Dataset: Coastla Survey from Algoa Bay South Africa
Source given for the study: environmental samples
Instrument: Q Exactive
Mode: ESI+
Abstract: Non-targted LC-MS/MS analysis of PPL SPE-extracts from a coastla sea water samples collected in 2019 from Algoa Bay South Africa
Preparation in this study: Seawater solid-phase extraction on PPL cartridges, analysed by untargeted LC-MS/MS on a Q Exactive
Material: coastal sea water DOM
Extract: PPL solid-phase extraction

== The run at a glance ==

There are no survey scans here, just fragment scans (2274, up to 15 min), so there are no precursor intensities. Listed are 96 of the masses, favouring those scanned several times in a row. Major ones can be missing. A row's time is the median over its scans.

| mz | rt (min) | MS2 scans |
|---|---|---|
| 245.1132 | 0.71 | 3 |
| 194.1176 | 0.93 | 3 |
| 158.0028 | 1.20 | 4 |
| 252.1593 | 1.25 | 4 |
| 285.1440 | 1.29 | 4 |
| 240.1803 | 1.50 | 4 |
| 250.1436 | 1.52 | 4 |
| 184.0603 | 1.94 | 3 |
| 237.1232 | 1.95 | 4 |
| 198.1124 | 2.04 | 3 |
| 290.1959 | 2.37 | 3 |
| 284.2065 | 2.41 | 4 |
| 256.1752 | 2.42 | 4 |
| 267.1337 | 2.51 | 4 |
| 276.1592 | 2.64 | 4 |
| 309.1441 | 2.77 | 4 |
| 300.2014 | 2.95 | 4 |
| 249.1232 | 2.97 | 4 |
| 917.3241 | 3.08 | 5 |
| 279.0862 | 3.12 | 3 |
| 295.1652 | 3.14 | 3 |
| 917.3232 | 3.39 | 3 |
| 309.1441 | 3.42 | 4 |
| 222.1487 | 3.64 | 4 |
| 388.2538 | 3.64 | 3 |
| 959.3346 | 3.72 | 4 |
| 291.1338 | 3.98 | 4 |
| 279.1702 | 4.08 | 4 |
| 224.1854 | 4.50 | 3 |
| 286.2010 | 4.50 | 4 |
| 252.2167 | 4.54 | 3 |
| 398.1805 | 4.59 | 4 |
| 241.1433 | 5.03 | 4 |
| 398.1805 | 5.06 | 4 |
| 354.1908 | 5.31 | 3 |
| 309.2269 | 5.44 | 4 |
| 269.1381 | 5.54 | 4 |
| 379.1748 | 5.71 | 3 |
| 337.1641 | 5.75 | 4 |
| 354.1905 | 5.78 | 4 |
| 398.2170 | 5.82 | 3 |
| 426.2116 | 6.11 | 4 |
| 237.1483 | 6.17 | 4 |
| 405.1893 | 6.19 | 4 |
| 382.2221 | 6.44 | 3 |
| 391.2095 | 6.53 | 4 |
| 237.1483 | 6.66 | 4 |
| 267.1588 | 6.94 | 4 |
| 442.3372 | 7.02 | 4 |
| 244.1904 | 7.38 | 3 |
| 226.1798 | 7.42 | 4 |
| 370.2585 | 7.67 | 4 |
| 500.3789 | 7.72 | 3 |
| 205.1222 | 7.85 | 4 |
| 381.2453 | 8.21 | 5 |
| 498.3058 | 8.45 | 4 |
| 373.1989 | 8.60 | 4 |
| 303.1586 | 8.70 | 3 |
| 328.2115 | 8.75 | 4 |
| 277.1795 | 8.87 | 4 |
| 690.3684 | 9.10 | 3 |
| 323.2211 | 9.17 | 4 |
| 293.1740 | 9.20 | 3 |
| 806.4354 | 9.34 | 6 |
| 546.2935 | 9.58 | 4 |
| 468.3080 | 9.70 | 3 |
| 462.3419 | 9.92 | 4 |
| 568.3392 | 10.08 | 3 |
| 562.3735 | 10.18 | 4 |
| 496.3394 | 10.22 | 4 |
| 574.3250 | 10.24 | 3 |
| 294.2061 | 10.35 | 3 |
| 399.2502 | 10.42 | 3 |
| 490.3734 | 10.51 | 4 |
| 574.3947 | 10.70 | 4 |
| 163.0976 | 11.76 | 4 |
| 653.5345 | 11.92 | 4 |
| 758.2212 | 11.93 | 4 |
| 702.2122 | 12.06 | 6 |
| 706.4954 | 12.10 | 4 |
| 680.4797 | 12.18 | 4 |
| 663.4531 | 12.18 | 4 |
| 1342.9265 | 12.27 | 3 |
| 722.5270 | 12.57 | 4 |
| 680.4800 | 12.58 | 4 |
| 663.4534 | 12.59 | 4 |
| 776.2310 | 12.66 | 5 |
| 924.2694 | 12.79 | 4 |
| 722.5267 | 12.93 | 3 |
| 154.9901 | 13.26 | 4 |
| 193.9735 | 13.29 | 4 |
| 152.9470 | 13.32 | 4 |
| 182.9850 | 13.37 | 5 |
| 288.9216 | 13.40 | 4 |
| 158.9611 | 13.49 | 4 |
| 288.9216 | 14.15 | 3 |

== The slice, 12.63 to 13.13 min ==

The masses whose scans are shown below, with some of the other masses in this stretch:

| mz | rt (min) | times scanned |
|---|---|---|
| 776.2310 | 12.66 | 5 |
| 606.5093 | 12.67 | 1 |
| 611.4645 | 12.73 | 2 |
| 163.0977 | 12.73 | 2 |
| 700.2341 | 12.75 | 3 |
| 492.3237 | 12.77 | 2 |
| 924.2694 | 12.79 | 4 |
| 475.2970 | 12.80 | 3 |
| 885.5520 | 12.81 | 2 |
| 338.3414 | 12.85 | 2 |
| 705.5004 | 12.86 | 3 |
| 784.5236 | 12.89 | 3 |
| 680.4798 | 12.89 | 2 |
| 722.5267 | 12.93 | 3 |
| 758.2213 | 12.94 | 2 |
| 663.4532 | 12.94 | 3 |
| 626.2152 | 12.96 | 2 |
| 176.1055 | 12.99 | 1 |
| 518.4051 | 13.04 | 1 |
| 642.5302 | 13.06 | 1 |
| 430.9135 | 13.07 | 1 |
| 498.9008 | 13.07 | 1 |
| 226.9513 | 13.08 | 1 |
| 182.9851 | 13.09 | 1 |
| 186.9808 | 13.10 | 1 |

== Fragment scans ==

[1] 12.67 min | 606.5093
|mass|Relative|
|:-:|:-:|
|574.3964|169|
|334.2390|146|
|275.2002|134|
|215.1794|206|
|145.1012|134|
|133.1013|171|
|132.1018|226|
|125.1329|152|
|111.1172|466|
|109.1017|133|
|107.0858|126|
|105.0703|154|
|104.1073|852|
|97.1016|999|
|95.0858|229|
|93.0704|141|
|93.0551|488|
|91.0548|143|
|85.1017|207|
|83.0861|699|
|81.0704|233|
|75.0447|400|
Ion formula C37H68NO5+; adduct and structure open.
Assigned peaks:
75.0447 = C3H7O2+
81.0704 = C6H9+
83.0861 = C6H11+
85.1017 = C6H13+
91.0548 = C7H7+
93.0551 = C3H9O3+
93.0704 = C7H9+
95.0858 = C7H11+
97.1016 = C7H13+
105.0703 = C8H9+
107.0858 = C8H11+
109.1017 = C8H13+
111.1172 = C8H15+
125.1329 = C9H17+
145.1012 = C11H13+
215.1794 = C16H23+
334.2390 = C20H32NO3+

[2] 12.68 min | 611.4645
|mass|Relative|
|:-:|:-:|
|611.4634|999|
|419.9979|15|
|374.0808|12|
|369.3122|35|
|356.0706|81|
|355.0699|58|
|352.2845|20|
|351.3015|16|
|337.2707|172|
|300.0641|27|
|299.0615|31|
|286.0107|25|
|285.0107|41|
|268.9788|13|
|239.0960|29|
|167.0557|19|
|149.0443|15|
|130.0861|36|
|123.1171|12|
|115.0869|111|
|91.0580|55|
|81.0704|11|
Ion formula C37H64NaO5+; adduct and structure open. Another ion of the same compound would help confirm this.

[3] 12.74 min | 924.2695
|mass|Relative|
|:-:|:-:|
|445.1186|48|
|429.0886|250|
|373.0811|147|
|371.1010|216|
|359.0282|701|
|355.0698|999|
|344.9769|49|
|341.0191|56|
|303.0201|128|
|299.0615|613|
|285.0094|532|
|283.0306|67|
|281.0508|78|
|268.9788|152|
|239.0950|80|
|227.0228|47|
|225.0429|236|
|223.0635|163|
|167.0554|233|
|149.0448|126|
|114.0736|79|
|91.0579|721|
Likely siloxane background ion.

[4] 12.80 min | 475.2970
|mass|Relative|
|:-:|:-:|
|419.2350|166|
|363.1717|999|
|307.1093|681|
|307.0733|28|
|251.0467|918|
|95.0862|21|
[M+H]+ of C28H43O4P; best candidate, uncertain: bis(2,4-ditert-butylphenyl) hydrogen phosphate, CC(C)(C)c1ccc(OP(=O)(O)Oc2ccc(C(C)(C)C)cc2C(C)(C)C)c(C(C)(C)C)c1. Class: Organic phosphoric acids and derivatives.
Possible structures for C28H43O4P [M+H]+ (probability):
0.59 bis(2,4-ditert-butylphenyl) hydrogen phosphate, CC(C)(C)c1ccc(OP(=O)(O)Oc2ccc(C(C)(C)C)cc2C(C)(C)C)c(C(C)(C)C)c1
0.41 none of these
Assigned peaks:
251.0467 = C12H12O4P+
307.1093 = C16H20O4P+
363.1717 = C20H28O4P+
419.2350 = C24H36O4P+

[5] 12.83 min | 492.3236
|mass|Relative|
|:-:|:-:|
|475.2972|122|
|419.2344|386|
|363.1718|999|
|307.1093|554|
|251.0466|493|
Comes out with scan 4, and together they fit one molecule, C28H43O4P, as [M+H]+ there and [M+NH4]+ here. [M+NH4]+ of C28H43O4P; best candidate, uncertain: bis(2,4-ditert-butylphenyl) hydrogen phosphate, CC(C)(C)c1ccc(OP(=O)(O)Oc2ccc(C(C)(C)C)cc2C(C)(C)C)c(C(C)(C)C)c1. Class: Organic phosphoric acids and derivatives.
Possible structures for C28H43O4P [M+NH4]+ (probability):
0.64 bis(2,4-ditert-butylphenyl) hydrogen phosphate, CC(C)(C)c1ccc(OP(=O)(O)Oc2ccc(C(C)(C)C)cc2C(C)(C)C)c(C(C)(C)C)c1
0.04 bis(2,6-ditert-butylphenyl) hydrogen phosphate, CC(C)(C)c1cccc(C(C)(C)C)c1OP(=O)(O)Oc1c(C(C)(C)C)cccc1C(C)(C)C
0.03 bis(3,5-ditert-butylphenyl) hydrogen phosphate, CC(C)(C)c1cc(OP(=O)(O)Oc2cc(C(C)(C)C)cc(C(C)(C)C)c2)cc(C(C)(C)C)c1
0.29 none of these
Assigned peaks:
251.0466 = C12H12O4P+
307.1093 = C16H20O4P+
363.1718 = C20H28O4P+
419.2344 = C24H36O4P+
475.2972 = C28H44O4P+

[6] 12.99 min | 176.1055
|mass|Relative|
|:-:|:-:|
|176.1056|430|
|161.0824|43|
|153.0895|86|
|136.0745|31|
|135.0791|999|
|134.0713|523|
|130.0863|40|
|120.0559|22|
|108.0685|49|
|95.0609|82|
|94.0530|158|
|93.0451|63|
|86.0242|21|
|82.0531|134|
Small ions: 134.0713 C7H8N3+.

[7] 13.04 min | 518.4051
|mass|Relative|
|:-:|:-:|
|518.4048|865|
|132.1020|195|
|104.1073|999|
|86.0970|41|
[M+H]+ of C28H55NO7; a weak lead is LDGCC 18:0, CCCCCCCCCCCCCCCCCC(=O)OCC(O)COC(OCC[N+](C)(C)C)C(=O)[O-] or something close to it.
Possible structures for C28H55NO7 [M+H]+ (probability):
0.46 LDGCC 18:0, CCCCCCCCCCCCCCCCCC(=O)OCC(O)COC(OCC[N+](C)(C)C)C(=O)[O-]
0.54 none of these
Assigned peaks:
86.0970 = C5H12N+
104.1073 = C5H14NO+
132.1020 = C6H14NO2+
518.4048 = precursor

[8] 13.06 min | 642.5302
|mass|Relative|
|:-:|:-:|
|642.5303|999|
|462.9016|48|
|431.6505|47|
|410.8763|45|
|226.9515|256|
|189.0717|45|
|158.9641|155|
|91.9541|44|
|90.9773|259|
Likely inorganic or metal-containing ion.

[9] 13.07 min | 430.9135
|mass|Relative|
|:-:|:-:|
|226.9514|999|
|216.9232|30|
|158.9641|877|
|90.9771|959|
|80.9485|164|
Likely salt cluster ion.

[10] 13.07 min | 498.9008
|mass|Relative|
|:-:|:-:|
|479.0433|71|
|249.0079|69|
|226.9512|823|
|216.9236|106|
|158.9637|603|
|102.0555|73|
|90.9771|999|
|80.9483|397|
Likely salt cluster ion.

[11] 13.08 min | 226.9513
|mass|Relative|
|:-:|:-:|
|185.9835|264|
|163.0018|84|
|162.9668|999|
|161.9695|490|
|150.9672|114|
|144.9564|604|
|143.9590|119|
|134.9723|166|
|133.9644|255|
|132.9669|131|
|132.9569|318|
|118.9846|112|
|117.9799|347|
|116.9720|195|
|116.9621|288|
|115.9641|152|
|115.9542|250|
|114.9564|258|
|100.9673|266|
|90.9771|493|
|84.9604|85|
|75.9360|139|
Likely salt cluster ion.

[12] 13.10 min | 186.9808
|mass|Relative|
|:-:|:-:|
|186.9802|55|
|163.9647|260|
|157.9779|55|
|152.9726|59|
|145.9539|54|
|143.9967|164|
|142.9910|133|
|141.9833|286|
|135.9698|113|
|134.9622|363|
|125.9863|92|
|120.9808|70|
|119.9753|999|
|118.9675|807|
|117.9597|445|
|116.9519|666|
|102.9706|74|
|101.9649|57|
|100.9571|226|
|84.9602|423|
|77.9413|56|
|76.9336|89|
Likely inorganic or metal-containing ion.

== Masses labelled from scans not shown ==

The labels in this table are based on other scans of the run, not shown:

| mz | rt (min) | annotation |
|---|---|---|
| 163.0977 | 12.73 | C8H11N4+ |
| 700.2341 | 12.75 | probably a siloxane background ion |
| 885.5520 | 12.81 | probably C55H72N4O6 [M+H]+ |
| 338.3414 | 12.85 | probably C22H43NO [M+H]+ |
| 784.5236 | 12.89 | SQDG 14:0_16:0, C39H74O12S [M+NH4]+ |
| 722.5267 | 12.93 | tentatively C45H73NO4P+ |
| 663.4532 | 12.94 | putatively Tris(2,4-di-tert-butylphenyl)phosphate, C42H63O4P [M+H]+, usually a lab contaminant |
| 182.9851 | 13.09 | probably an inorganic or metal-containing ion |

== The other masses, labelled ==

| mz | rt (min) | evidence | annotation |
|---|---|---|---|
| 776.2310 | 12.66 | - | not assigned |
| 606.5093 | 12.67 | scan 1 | C37H68NO5+ |
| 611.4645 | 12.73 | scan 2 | probably C37H64NaO5+ |
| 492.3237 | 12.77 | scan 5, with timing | probably [M+NH4]+ of the molecule that gives 475.2970 (C28H43O4P), usually a lab contaminant |
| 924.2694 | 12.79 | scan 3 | probably a siloxane background ion |
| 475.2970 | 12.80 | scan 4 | tentatively bis(2,4-ditert-butylphenyl) hydrogen phosphate, C28H43O4P [M+H]+, usually a lab contaminant |
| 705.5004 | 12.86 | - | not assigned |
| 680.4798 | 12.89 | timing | probably [M+NH4]+ of the molecule that gives 663.4532 (putatively Tris(2,4-di-tert-butylphenyl)phosphate), usually a lab contaminant |
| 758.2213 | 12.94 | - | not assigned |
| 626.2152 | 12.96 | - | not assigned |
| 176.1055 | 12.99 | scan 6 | not assigned |
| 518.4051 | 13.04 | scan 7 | tentatively LDGCC 18:0 or an isomer, C28H55NO7 [M+H]+ |
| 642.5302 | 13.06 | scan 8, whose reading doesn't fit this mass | not assigned |
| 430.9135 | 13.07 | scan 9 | probably a salt cluster ion |
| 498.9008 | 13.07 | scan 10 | probably a salt cluster ion |
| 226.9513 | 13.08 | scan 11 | probably a salt cluster ion |
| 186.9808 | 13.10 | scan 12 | probably an inorganic or metal-containing ion |

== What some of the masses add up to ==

- At 12.80 min, 2 masses probably come from one molecule, tentatively bis(2,4-ditert-butylphenyl) hydrogen phosphate (C28H43O4P), usually a lab contaminant: 475.2970 [M+H]+ and 492.3237 [M+NH4]+.
- At 12.94 min, 2 masses probably come from one molecule, putatively Tris(2,4-di-tert-butylphenyl)phosphate (C42H63O4P), usually a lab contaminant: 663.4532 [M+H]+ and 680.4798 [M+NH4]+.